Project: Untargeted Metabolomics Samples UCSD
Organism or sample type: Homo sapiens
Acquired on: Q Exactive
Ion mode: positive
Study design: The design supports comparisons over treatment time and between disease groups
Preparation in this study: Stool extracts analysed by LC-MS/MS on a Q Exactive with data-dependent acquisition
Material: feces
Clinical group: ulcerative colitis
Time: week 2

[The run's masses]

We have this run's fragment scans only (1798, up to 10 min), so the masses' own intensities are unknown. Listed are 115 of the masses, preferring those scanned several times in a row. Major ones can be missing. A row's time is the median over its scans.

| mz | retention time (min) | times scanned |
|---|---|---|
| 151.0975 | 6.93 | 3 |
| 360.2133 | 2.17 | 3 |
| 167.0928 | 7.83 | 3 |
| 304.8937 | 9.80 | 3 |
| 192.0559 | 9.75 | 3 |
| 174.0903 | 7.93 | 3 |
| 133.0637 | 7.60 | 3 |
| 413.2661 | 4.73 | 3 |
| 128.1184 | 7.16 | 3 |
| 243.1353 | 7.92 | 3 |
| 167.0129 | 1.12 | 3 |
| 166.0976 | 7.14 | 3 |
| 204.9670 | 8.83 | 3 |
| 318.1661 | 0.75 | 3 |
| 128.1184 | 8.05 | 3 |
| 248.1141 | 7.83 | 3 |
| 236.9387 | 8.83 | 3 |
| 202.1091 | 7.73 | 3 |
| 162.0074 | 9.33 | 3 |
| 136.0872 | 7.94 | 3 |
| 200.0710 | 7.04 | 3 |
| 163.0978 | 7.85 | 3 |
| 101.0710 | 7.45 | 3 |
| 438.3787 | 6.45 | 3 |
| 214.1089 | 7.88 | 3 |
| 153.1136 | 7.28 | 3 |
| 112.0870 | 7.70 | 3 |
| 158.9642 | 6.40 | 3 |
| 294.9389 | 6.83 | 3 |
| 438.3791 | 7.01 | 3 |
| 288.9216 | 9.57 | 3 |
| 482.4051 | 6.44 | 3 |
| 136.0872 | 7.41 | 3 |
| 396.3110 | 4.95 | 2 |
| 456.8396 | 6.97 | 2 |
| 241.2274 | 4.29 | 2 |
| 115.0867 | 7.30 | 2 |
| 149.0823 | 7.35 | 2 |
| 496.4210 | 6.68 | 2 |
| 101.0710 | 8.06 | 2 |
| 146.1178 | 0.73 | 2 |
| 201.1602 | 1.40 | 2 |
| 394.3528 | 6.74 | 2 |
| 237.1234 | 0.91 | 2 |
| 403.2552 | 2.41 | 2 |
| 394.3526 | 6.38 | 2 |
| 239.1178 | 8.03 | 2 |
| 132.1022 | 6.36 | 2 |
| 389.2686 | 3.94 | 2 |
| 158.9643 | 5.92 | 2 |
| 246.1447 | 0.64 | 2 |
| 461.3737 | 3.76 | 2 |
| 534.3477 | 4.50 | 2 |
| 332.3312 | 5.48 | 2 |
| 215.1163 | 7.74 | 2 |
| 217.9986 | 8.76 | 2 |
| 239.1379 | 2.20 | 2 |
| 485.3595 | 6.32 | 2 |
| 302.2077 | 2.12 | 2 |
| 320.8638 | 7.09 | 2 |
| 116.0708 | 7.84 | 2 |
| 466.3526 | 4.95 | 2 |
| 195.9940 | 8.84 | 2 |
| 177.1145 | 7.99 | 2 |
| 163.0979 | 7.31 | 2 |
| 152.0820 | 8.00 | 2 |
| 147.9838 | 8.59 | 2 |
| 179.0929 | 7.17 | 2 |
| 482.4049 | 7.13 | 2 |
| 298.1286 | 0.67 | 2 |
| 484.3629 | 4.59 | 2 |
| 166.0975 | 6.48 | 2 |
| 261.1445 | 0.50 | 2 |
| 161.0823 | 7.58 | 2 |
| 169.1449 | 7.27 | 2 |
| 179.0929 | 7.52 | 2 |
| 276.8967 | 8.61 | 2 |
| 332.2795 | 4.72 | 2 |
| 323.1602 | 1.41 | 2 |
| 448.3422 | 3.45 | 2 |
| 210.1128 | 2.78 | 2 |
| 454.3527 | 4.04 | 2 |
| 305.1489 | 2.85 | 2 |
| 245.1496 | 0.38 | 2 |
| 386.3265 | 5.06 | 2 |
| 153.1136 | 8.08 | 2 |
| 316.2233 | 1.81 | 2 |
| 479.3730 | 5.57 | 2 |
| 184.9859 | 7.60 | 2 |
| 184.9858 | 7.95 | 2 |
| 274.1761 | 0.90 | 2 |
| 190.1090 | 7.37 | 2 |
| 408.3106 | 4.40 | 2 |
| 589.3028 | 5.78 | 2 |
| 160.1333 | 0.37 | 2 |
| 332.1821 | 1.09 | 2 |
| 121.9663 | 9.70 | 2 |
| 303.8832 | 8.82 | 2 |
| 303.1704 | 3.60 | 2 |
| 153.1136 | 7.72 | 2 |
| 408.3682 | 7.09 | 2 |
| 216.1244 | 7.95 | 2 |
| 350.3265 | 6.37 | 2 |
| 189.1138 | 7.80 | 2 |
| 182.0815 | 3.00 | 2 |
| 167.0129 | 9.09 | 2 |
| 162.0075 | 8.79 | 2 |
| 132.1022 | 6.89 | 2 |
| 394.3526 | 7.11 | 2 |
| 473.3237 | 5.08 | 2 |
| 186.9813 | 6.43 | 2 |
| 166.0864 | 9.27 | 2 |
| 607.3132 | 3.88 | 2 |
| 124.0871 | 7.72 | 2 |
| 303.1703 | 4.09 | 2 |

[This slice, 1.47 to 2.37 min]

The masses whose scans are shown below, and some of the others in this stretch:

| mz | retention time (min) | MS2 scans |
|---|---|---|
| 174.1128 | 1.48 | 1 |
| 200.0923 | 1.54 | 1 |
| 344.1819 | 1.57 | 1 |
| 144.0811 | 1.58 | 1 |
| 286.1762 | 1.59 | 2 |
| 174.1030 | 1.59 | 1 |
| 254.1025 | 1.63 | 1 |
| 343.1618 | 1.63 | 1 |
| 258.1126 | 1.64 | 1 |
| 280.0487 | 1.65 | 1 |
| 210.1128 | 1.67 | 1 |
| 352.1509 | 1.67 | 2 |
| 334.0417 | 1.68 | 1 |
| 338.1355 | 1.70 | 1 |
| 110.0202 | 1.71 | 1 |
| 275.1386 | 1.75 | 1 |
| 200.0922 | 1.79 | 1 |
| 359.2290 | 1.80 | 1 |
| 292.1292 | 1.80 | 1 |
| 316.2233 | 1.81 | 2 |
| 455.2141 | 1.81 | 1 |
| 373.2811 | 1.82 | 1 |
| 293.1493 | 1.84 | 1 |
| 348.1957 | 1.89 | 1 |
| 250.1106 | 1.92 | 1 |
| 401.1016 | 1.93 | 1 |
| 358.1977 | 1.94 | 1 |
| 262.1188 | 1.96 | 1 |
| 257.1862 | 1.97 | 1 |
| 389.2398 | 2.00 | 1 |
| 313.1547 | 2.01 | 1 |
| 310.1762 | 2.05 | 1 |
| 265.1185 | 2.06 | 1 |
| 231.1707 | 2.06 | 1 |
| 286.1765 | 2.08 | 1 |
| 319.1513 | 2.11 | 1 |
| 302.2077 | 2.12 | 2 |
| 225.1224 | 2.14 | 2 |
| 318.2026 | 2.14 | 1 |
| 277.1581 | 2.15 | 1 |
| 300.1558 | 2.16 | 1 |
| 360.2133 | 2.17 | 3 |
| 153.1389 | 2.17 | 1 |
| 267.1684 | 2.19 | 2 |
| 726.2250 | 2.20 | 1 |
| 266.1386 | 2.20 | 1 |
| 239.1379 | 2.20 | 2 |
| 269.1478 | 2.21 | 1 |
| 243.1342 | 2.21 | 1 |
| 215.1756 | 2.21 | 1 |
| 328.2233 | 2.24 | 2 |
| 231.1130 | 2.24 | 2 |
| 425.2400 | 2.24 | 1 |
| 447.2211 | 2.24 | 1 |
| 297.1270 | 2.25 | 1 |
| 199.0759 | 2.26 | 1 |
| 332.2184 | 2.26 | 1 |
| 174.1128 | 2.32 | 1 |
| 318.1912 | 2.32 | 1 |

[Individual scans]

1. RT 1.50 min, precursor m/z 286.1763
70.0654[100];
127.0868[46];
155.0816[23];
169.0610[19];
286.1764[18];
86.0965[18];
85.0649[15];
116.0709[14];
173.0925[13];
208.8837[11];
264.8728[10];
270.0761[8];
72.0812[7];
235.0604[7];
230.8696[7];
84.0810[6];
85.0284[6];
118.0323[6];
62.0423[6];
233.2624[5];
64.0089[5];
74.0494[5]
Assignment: Ion C13H24N3O4+, likely [M+H]+ of C13H23N3O4; structure open. (p = 0.94).
Assigned peaks: m/z 70.0654 C4H8N+; m/z 72.0812 C4H10N+; m/z 84.0810 C5H10N+; m/z 85.0284 C4H5O2+; m/z 85.0649 C5H9O+; m/z 86.0965 C5H12N+; m/z 116.0709 C5H10NO2+; m/z 127.0868 C6H11N2O+; m/z 155.0816 C7H11N2O2+; m/z 169.0610 C7H9N2O3+; m/z 173.0925 C7H13N2O3+; m/z 286.1764 C13H24N3O4+ (precursor)
Structure candidates for C13H23N3O4 [M+H]+, most likely first: Gly-Pro-Ile, CCC(C)C(NC(=O)C1CCCN1C(=O)CN)C(=O)O 0.15; Gly-Pro-Leu, CC(C)CC(NC(=O)C1CCCN1C(=O)CN)C(=O)O 0.10; not listed 0.75

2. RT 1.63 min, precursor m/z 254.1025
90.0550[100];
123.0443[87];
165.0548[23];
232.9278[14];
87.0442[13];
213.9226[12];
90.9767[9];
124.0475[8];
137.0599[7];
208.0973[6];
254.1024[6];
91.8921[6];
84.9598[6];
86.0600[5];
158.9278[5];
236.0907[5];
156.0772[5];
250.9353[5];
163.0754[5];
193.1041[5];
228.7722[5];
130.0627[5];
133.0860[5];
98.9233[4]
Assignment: Ion C12H16NO5+, likely [M+H]+ of C12H15NO5; structure open. (p = 0.96). Class: Carboxylic acids and derivatives.
Assigned peaks: m/z 86.0600 C4H8NO+; m/z 87.0442 C4H7O2+; m/z 90.0550 C3H8NO2+; m/z 123.0443 C7H7O2+; m/z 133.0860 C6H13O3+; m/z 137.0599 C8H9O2+; m/z 163.0754 C10H11O2+ (loss of C2H5NO3); m/z 165.0548 C9H9O3+ (loss of C3H7NO2); m/z 208.0973 C11H14NO3+ (loss of CH2O2); m/z 254.1024 C12H16NO5+ (precursor)
Structure candidates for C12H15NO5 [M+H]+, most likely first: 2-[3-(3,4-dihydroxyphenyl)propanoylamino]propanoic acid, CC(NC(=O)CCc1ccc(O)c(O)c1)C(=O)O (in silico) 0.15; O=C(CCc1ccc(O)c(O)c1)N1CC(O)CO1 0.05; not listed 0.80

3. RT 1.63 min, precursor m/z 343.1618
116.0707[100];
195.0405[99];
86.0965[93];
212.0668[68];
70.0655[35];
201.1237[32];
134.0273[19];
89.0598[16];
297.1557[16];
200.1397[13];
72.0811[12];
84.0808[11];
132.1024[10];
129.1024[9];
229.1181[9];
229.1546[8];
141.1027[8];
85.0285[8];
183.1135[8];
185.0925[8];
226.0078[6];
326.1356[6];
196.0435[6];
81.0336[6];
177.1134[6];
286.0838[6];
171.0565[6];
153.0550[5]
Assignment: Ion C14H23N4O6+, likely [M+H]+ of C14H22N4O6; structure open. (p = 0.95). Class: Carboxylic acids and derivatives.
Assigned peaks: m/z 70.0655 C4H8N+; m/z 72.0811 C4H10N+; m/z 81.0336 C5H5O+; m/z 84.0808 C5H10N+; m/z 85.0285 C4H5O2+; m/z 86.0965 C5H12N+; m/z 89.0598 C4H9O2+; m/z 116.0707 C5H10NO2+; m/z 129.1024 C6H13N2O+; m/z 132.1024 C6H14NO2+; m/z 141.1027 C7H13N2O+; m/z 153.0550 C8H9O3+; m/z 177.1134 C9H13N4+; m/z 183.1135 C9H15N2O2+; m/z 185.0925 C8H13N2O3+; m/z 195.0405 C8H7N2O4+; m/z 200.1397 C9H18N3O2+; m/z 201.1237 C9H17N2O3+; m/z 212.0668 C8H10N3O4+; m/z 229.1181 C10H17N2O4+; m/z 229.1546 C11H21N2O3+; m/z 297.1557 C13H21N4O4+ (loss of CH2O2); m/z 326.1356 C14H20N3O6+ (loss of NH3)

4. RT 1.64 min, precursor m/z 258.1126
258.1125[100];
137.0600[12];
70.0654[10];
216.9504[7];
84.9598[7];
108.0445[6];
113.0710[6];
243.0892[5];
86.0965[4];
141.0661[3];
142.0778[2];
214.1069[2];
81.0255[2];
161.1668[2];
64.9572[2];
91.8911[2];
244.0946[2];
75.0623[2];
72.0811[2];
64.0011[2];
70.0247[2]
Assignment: Ion formula probably C15H16NO3+.

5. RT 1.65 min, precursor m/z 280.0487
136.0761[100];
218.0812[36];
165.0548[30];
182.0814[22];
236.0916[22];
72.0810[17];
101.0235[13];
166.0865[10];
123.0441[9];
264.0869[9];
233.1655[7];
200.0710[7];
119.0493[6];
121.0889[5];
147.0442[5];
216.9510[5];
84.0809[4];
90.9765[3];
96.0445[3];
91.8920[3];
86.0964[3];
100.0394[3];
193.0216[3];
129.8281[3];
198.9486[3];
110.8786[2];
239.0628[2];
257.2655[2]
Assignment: Small ions: 136.0761 C8H10NO+, 123.0441 C7H7O2+, 101.0235 C4H5O3+, 72.0810 C4H10N+. No formula scored well. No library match.

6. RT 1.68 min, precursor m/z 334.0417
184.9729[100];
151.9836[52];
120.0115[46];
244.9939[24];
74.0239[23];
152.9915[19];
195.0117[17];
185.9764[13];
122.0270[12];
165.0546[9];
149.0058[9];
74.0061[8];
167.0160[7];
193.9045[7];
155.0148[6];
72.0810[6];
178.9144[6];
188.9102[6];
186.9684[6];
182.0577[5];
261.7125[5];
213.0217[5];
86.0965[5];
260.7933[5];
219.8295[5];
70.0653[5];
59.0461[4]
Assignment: Ion C12H16NO6S2+, likely [M+H]+ of C12H15NO6S2; structure open. (p = 0.78).
Assigned peaks: m/z 70.0653 C4H8N+; m/z 72.0810 C4H10N+; m/z 74.0061 C2H4NS+; m/z 74.0239 C2H4NO2+; m/z 86.0965 C5H12N+; m/z 120.0115 C3H6NO2S+; m/z 122.0270 C3H8NO2S+; m/z 149.0058 C8H5OS+; m/z 151.9836 C3H6NO2S2+; m/z 165.0546 C9H9O3+; m/z 167.0160 C8H7O2S+; m/z 184.9729 C7H5O2S2+; m/z 195.0117 C9H7O3S+; m/z 213.0217 C9H9O4S+; m/z 244.9939 C9H9O4S2+ (loss of C3H7NO2)
Structure candidates for C12H15NO6S2 [M+H]+, most likely first: NC(CSSC(Cc1ccc(O)c(O)c1)C(=O)O)C(=O)O (in silico) 0.16; not listed 0.84

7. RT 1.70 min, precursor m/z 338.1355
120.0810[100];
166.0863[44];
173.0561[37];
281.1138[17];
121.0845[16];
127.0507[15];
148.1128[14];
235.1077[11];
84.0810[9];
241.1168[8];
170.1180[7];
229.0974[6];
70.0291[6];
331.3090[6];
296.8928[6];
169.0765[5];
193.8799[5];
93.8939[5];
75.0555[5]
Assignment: [M+H]+ of C15H19N3O6; a weak lead is Gly-Asp-Phe, NCC(=O)NC(CC(=O)O)C(=O)NC(Cc1ccccc1)C(=O)O or something close to it. (p = 0.53).
Assigned peaks: m/z 70.0291 C3H4NO+; m/z 75.0555 C2H7N2O+; m/z 84.0810 C5H10N+; m/z 120.0810 C8H10N+; m/z 127.0507 C5H7N2O2+; m/z 148.1128 C10H14N+; m/z 166.0863 C9H12NO2+; m/z 169.0765 C11H9N2+; m/z 170.1180 C9H16NO2+; m/z 173.0561 C6H9N2O4+; m/z 229.0974 C13H13N2O2+; m/z 235.1077 C12H15N2O3+; m/z 281.1138 C13H17N2O5+ (loss of C2H3NO)

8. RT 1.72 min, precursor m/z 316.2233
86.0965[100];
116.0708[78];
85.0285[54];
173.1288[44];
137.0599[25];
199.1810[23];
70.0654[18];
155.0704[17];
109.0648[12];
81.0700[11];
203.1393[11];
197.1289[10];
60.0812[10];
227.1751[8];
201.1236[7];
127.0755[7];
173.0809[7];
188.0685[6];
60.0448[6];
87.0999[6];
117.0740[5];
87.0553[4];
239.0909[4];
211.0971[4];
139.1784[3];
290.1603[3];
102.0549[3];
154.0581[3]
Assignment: Ion C15H30N3O4+, likely [M+H]+ of C15H29N3O4; structure open. (p = 0.97).
Assigned peaks: m/z 60.0448 C2H6NO+; m/z 60.0812 C3H10N+; m/z 70.0654 C4H8N+; m/z 81.0700 C6H9+; m/z 85.0285 C4H5O2+; m/z 86.0965 C5H12N+; m/z 87.0553 C3H7N2O+; m/z 109.0648 C7H9O+; m/z 116.0708 C5H10NO2+; m/z 127.0755 C7H11O2+; m/z 137.0599 C8H9O2+; m/z 155.0704 C8H11O3+; m/z 173.0809 C8H13O4+; m/z 173.1288 C8H17N2O2+; m/z 197.1289 C10H17N2O2+; m/z 199.1810 C11H23N2O+; m/z 201.1236 C9H17N2O3+; m/z 203.1393 C9H19N2O3+; m/z 227.1751 C12H23N2O2+ (loss of C3H7NO2)

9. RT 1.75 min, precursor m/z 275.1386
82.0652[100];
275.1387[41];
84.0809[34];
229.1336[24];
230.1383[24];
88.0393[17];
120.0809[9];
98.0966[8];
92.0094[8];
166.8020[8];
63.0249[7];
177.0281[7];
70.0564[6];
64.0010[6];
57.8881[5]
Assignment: Ion formula probably C15H19N2O3+. (p = 0.75).
Assigned peaks: m/z 82.0652 C5H8N+; m/z 84.0809 C5H10N+; m/z 88.0393 C3H6NO2+; m/z 98.0966 C6H12N+; m/z 120.0809 C8H10N+; m/z 229.1336 C14H17N2O+ (loss of CH2O2); m/z 275.1387 C15H19N2O3+ (precursor)

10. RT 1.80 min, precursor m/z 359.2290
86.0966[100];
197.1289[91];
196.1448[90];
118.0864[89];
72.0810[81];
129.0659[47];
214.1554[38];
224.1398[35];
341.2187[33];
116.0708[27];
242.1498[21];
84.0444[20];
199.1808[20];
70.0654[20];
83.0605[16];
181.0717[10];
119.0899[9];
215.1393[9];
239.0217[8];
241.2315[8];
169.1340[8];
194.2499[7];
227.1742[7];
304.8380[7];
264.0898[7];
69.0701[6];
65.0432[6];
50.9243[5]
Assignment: Ion C16H31N4O5+, likely [M+H]+ of C16H30N4O5; structure open. (p = 0.98).
Assigned peaks: m/z 69.0701 C5H9+; m/z 70.0654 C4H8N+; m/z 72.0810 C4H10N+; m/z 83.0605 C4H7N2+; m/z 84.0444 C4H6NO+; m/z 86.0966 C5H12N+; m/z 116.0708 C5H10NO2+; m/z 118.0864 C5H12NO2+; m/z 129.0659 C5H9N2O2+; m/z 169.1340 C9H17N2O+; m/z 181.0717 C7H9N4O2+; m/z 196.1448 C10H18N3O+; m/z 197.1289 C10H17N2O2+; m/z 199.1808 C11H23N2O+; m/z 214.1554 C10H20N3O2+; m/z 215.1393 C10H19N2O3+; m/z 224.1398 C11H18N3O2+; m/z 242.1498 C11H20N3O3+; m/z 341.2187 C16H29N4O4+ (loss of H2O)
Structure candidates for C16H30N4O5 [M+H]+, most likely first: Gln-Leu-Val, CC(C)CC(NC(=O)C(N)CCC(N)=O)C(=O)NC(C(=O)O)C(C)C 0.12; Gln-Ile-Val, CCC(C)C(NC(=O)C(N)CCC(N)=O)C(=O)NC(C(=O)O)C(C)C 0.08; not listed 0.80

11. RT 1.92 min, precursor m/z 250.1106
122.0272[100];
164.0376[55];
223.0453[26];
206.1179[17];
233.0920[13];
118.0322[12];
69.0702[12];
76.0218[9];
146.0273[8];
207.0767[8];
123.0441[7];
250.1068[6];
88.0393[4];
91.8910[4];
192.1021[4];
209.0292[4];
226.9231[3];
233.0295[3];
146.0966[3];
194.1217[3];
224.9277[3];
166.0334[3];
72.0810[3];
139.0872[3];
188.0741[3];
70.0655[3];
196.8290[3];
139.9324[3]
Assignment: Ion C10H20NO4S+, likely [M+H]+ of C10H19NO4S; structure open. (p = 0.92). Class: Carboxylic acids and derivatives.
Assigned peaks: m/z 69.0702 C5H9+; m/z 76.0218 C2H6NS+; m/z 88.0393 C3H6NO2+; m/z 118.0322 C4H8NOS+; m/z 122.0272 C3H8NO2S+; m/z 123.0441 C7H7O2+; m/z 146.0273 C5H8NO2S+; m/z 164.0376 C5H10NO3S+ (loss of C5H10O)
Structure candidates for C10H19NO4S [M+H]+, most likely first: N-acetylfelinine*, CC(=O)NC(CSC(C)(C)CCO)C(=O)O 0.16; CC(=O)NC(CSCCC(C)(C)O)C(=O)O 0.04; not listed 0.80

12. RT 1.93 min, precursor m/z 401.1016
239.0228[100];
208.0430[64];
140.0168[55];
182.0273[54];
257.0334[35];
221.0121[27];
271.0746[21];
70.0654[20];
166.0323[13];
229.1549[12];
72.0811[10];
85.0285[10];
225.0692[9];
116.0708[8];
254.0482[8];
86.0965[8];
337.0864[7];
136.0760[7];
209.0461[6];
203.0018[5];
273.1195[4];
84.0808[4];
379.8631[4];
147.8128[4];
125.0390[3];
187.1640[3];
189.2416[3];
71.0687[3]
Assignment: Ion C16H21N2O8S+, likely [M+H]+ of C16H20N2O8S; structure open. (p = 0.89). Class: Carboxylic acids and derivatives.
Assigned peaks: m/z 70.0654 C4H8N+; m/z 72.0811 C4H10N+; m/z 85.0285 C4H5O2+; m/z 86.0965 C5H12N+; m/z 116.0708 C5H10NO2+; m/z 136.0760 C8H10NO+; m/z 140.0168 C6H6NOS+; m/z 166.0323 C8H8NOS+; m/z 182.0273 C8H8NO2S+; m/z 203.0018 C7H7O5S+; m/z 208.0430 C10H10NO2S+; m/z 221.0121 C7H9O6S+; m/z 225.0692 C10H13N2O2S+; m/z 239.0228 C7H11O7S+; m/z 254.0482 C11H12NO4S+; m/z 257.0334 C7H13O8S+; m/z 271.0746 C11H15N2O4S+; m/z 337.0864 C15H17N2O5S+ (loss of CH2O2 + H2O)

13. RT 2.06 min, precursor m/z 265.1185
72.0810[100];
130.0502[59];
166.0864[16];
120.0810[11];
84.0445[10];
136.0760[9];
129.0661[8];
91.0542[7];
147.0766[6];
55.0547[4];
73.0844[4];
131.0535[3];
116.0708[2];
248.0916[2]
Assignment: Composition C13H17N2O4+; not identified further. (p = 1.00). Class: Carboxylic acids and derivatives.
Assigned peaks: m/z 55.0547 C4H7+; m/z 72.0810 C4H10N+; m/z 84.0445 C4H6NO+; m/z 91.0542 C7H7+; m/z 120.0810 C8H10N+; m/z 129.0661 C5H9N2O2+; m/z 130.0502 C5H8NO3+; m/z 136.0760 C8H10NO+; m/z 147.0766 C5H11N2O3+; m/z 166.0864 C9H12NO2+ (loss of C4H5NO2)

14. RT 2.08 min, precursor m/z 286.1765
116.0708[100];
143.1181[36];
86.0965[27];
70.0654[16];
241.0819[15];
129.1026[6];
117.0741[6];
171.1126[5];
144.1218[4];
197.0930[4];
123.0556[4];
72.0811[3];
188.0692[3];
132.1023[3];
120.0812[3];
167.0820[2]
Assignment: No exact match. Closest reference: Valylproline, CC(C)C(N)C(=O)N1CCCC1C(=O)O ([M+H]+ 215.1390), shifted by +71.0371 (+C3H5NO). That gives C13H23N3O4 ([M+H]+). The formula is firmer than the structure.
Assigned peaks: m/z 70.0654 C4H8N+; m/z 72.0811 C4H10N+; m/z 86.0965 C5H12N+; m/z 116.0708 C5H10NO2+; m/z 129.1026 C6H13N2O+; m/z 143.1181 C7H15N2O+; m/z 197.0930 C9H13N2O3+ (loss of C4H11NO)

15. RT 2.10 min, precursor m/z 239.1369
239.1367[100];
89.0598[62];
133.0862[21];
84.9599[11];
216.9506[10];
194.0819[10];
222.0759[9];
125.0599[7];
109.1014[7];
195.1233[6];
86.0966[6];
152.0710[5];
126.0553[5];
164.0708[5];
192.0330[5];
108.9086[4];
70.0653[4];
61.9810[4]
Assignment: Ion C10H20N2NaO3+, likely [M+Na]+ of C10H20N2O3; structure open. (p = 0.92). Class: Carboxylic acids and derivatives. Another ion of the same compound would help confirm this.
Assigned peaks: m/z 70.0653 C4H8N+; m/z 86.0966 C5H12N+; m/z 89.0598 C4H9O2+; m/z 109.1014 C8H13+; m/z 125.0599 C7H9O2+; m/z 126.0553 C6H8NO2+; m/z 133.0862 C6H13O3+; m/z 152.0710 C8H10NO2+; m/z 239.1367 C10H20N2NaO3+ (precursor)

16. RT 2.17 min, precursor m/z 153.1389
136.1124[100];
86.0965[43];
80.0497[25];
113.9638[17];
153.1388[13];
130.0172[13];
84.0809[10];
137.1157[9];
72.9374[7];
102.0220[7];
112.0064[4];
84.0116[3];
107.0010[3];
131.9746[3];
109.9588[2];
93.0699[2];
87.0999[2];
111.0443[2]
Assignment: Composition C9H17N2+; not identified further. May be an in-source fragment. (p = 0.98).
Assigned peaks: m/z 80.0497 C5H6N+ (loss of C4H11N); m/z 84.0809 C5H10N+ (loss of C4H7N); m/z 86.0965 C5H12N+ (loss of C4H5N); m/z 136.1124 C9H14N+ (loss of NH3); m/z 153.1388 C9H17N2+ (precursor)

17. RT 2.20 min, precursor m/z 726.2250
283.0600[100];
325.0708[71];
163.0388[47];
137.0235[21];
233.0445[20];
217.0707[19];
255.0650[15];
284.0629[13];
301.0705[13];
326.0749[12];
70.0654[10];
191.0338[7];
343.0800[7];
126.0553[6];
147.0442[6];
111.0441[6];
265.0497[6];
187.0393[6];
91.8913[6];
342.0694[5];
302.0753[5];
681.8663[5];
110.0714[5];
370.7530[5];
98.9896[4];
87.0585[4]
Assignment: Ion formula probably C32H40NO18+. (p = 0.62).
Assigned peaks: m/z 111.0441 C6H7O2+; m/z 137.0235 C7H5O3+; m/z 147.0442 C9H7O2+; m/z 163.0388 C9H7O3+; m/z 187.0393 C11H7O3+; m/z 191.0338 C10H7O4+; m/z 217.0707 C9H13O6+; m/z 233.0445 C12H9O5+; m/z 255.0650 C15H11O4+; m/z 265.0497 C16H9O4+; m/z 283.0600 C16H11O5+; m/z 301.0705 C16H13O6+; m/z 325.0708 C18H13O6+

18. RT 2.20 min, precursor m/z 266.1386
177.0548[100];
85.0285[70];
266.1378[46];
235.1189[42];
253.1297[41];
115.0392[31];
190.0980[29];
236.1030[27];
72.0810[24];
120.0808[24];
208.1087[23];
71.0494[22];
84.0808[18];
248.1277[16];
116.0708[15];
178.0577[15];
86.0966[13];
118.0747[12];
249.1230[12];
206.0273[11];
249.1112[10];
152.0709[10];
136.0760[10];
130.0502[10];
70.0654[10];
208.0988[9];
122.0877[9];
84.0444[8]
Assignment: Ion formula probably C14H20NO4+. (p = 0.80).
Assigned peaks: m/z 70.0654 C4H8N+; m/z 71.0494 C4H7O+; m/z 72.0810 C4H10N+; m/z 84.0444 C4H6NO+; m/z 84.0808 C5H10N+; m/z 85.0285 C4H5O2+; m/z 86.0966 C5H12N+; m/z 115.0392 C5H7O3+; m/z 116.0708 C5H10NO2+; m/z 120.0808 C8H10N+; m/z 130.0502 C5H8NO3+; m/z 136.0760 C8H10NO+; m/z 152.0709 C8H10NO2+; m/z 177.0548 C10H9O3+ (loss of C4H11NO); m/z 208.1087 C12H16O3+•; m/z 248.1277 C14H18NO3+ (loss of H2O); m/z 266.1378 C14H20NO4+ (precursor)

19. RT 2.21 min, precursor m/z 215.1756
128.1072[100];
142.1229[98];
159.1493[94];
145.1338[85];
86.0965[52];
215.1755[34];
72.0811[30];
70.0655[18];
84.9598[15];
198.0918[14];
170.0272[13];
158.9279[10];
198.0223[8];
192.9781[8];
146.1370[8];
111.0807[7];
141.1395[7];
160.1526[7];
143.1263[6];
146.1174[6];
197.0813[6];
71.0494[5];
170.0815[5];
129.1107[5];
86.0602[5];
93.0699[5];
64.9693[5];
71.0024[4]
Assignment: Ion C11H23N2O2+, likely [M+H]+ of C11H22N2O2; structure open. (p = 0.93). Class: Carboxylic acids and derivatives.
Assigned peaks: m/z 70.0655 C4H8N+; m/z 71.0494 C4H7O+; m/z 72.0811 C4H10N+; m/z 86.0602 C4H8NO+; m/z 86.0965 C5H12N+; m/z 93.0699 C7H9+; m/z 111.0807 C7H11O+; m/z 128.1072 C7H14NO+ (loss of C4H9NO); m/z 141.1395 C8H17N2+ (loss of C3H6O2); m/z 142.1229 C8H16NO+ (loss of C3H7NO); m/z 145.1338 C7H17N2O+ (loss of C4H6O); m/z 146.1174 C7H16NO2+ (loss of C4H7N); m/z 159.1493 C8H19N2O+ (loss of C3H4O); m/z 215.1755 C11H23N2O2+ (precursor)
Structure candidates for C11H22N2O2 [M+H]+, most likely first: CCCC(=O)NCCCCNC(=O)CC (in silico) 0.11; N-[5-(propanoylamino)pentyl]propanamide, CCC(=O)NCCCCCNC(=O)CC 0.03; not listed 0.86

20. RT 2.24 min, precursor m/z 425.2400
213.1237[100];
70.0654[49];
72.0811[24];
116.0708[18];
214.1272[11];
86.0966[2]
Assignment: Composition C20H33N4O6+; not identified further. (p = 0.99). Class: Polypeptides.
Assigned peaks: m/z 70.0654 C4H8N+; m/z 72.0811 C4H10N+; m/z 116.0708 C5H10NO2+; m/z 213.1237 C10H17N2O3+

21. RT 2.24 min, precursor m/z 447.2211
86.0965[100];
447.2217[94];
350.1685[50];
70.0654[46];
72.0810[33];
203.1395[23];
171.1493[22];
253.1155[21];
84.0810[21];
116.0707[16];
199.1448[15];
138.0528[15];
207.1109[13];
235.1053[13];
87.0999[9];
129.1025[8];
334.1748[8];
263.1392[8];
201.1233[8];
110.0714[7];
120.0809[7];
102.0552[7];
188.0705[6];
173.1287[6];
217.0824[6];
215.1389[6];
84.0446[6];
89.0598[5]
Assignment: Ion C20H32N4NaO6+, likely [M+Na]+ of C20H32N4O6; structure open. (p = 0.90).
Assigned peaks: m/z 70.0654 C4H8N+; m/z 72.0810 C4H10N+; m/z 84.0446 C4H6NO+; m/z 84.0810 C5H10N+; m/z 86.0965 C5H12N+; m/z 89.0598 C4H9O2+; m/z 102.0552 C4H8NO2+; m/z 110.0714 C5H8N3+; m/z 116.0707 C5H10NO2+; m/z 120.0809 C8H10N+; m/z 129.1025 C6H13N2O+; m/z 138.0528 C5H9NNaO2+; m/z 171.1493 C9H19N2O+; m/z 173.1287 C8H17N2O2+; m/z 188.0705 C11H10NO2+; m/z 199.1448 C10H19N2O2+; m/z 201.1233 C9H17N2O3+; m/z 203.1395 C9H19N2O3+; m/z 207.1109 C9H16N2NaO2+; m/z 215.1389 C10H19N2O3+; m/z 217.0824 C8H13N2O5+; m/z 235.1053 C10H16N2NaO3+; m/z 263.1392 C14H19N2O3+; m/z 334.1748 C15H25N3NaO4+; m/z 350.1685 C15H25N3NaO5+ (loss of C5H7NO); m/z 447.2217 C20H32N4NaO6+ (precursor)
Structure candidates for C20H32N4O6 [M+Na]+, most likely first: CC(=O)NC(C)C(=O)NC(C(=O)N1CCCC1C(=O)N1CCCC1C(=O)O)C(C)C (in silico) 0.11; not listed 0.89

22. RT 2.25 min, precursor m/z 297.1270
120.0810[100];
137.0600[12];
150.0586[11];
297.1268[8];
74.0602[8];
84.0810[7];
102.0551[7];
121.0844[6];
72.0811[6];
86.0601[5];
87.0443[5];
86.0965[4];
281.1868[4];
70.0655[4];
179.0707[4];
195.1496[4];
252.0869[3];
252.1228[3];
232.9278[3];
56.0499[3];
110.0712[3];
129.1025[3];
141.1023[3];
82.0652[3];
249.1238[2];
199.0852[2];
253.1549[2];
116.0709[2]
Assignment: Level 3: C14H20N2O3S | [M+H]+ | H-Phe-Met-OH or isomer | CSCCC(NC(=O)C(N)Cc1ccccc1)C(=O)O. Class: Organic acids and derivatives / Carboxylic acids and derivatives.
Assigned peaks: m/z 56.0499 C3H6N+; m/z 70.0655 C4H8N+; m/z 72.0811 C4H10N+; m/z 84.0810 C5H10N+; m/z 86.0965 C5H12N+; m/z 120.0810 C8H10N+; m/z 150.0586 C5H12NO2S+; m/z 249.1238 C13H17N2O3+ (loss of CH4S); m/z 297.1268 C14H21N2O3S+ (precursor)

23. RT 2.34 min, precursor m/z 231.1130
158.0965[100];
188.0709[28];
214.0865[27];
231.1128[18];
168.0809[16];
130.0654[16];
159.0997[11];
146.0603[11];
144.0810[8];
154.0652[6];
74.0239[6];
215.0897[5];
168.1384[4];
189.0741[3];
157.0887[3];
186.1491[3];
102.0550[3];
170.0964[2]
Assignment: [M+H]+ of Tetrahydroharman-3-carboxylic acid (C13H14N2O2); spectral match. CC1NC(C(=O)O)Cc2c1[nH]c1ccccc21.
Assigned peaks: m/z 74.0239 C2H4NO2+; m/z 102.0550 C4H8NO2+; m/z 130.0654 C9H8N+ indolylmethyl (quinolinium); m/z 144.0810 C10H10N+ (loss of C3H5NO2); m/z 146.0603 C9H8NO+ (loss of C4H7NO); m/z 154.0652 C11H8N+ (loss of C2H7NO2); m/z 158.0965 C11H12N+ (loss of C2H3NO2); m/z 168.0809 C12H10N+ (loss of CH5NO2); m/z 170.0964 C12H12N+ (loss of CH3NO2); m/z 188.0709 C11H10NO2+ (loss of C2H5N); m/z 214.0865 C13H12NO2+ (loss of NH3); m/z 231.1128 C13H15N2O2+ (precursor)

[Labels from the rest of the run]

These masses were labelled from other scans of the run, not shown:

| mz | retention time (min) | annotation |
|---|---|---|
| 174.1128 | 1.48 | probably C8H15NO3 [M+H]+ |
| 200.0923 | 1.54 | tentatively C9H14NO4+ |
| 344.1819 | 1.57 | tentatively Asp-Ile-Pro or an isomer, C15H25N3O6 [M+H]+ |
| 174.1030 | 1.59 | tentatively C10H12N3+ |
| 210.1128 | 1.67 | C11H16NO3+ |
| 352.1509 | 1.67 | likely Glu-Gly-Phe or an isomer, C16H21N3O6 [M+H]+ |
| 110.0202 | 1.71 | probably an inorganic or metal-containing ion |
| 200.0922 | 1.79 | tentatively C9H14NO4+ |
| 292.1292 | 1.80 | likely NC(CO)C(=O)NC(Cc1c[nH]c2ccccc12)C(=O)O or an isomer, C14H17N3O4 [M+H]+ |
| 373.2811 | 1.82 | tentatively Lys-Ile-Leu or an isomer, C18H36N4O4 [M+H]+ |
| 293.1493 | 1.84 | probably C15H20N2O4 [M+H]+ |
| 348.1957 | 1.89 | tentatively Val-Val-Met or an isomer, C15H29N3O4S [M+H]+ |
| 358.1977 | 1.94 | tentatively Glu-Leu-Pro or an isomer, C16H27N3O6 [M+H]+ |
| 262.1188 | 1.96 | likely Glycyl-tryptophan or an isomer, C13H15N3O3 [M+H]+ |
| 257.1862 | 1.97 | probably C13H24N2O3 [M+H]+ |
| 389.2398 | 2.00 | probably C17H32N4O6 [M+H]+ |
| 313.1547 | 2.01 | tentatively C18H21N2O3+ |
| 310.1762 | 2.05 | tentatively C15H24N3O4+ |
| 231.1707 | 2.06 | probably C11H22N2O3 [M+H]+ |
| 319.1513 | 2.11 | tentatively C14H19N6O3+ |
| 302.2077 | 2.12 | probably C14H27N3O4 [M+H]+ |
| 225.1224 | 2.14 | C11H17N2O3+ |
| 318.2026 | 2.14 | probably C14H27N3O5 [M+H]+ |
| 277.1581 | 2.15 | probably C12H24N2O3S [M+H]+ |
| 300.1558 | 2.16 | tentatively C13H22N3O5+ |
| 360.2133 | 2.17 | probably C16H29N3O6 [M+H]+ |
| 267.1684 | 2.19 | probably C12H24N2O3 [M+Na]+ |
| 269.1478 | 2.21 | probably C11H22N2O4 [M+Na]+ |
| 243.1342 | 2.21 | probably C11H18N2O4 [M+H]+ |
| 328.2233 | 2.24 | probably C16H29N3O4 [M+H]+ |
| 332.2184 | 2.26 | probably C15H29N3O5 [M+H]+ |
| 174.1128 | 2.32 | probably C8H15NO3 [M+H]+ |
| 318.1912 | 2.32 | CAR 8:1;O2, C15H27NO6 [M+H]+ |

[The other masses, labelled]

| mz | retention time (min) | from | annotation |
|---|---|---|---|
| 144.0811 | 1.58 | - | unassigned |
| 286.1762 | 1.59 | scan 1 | probably C13H23N3O4 [M+H]+ |
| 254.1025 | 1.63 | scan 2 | probably C12H15NO5 [M+H]+ |
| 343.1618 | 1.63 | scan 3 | probably C14H22N4O6 [M+H]+ |
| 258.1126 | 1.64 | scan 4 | tentatively C15H16NO3+ |
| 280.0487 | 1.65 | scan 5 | unassigned |
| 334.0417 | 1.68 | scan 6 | probably C12H15NO6S2 [M+H]+ |
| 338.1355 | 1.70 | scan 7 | tentatively Gly-Asp-Phe or an isomer, C15H19N3O6 [M+H]+ |
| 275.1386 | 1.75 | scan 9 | tentatively C15H19N2O3+ |
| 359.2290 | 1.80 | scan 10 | probably C16H30N4O5 [M+H]+ |
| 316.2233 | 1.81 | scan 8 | probably C15H29N3O4 [M+H]+ |
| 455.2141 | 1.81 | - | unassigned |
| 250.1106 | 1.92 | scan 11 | probably C10H19NO4S [M+H]+ |
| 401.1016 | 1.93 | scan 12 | probably C16H20N2O8S [M+H]+ |
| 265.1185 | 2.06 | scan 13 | C13H17N2O4+ |
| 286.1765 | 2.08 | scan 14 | probably C13H23N3O4 [M+H]+ |
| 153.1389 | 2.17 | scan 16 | C9H17N2+ |
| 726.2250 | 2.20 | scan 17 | tentatively C32H40NO18+ |
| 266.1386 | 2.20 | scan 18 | tentatively C14H20NO4+ |
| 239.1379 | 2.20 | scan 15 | probably C10H20N2O3 [M+Na]+ |
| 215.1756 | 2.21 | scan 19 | probably C11H22N2O2 [M+H]+ |
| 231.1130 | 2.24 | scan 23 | putatively Tetrahydroharman-3-carboxylic acid, C13H14N2O2 [M+H]+ |
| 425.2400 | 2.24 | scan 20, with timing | probably [M+H]+ of the molecule that gives 447.2211 (C20H32N4O6) |
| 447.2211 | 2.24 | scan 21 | probably C20H32N4O6 [M+Na]+ |
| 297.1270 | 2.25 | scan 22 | tentatively H-Phe-Met-OH or an isomer, C14H20N2O3S [M+H]+ |
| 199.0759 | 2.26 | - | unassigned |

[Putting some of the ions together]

- At 2.24 min, 2 masses probably come from one molecule, C20H32N4O6: 447.2211 [M+Na]+ and 425.2400 [M+H]+.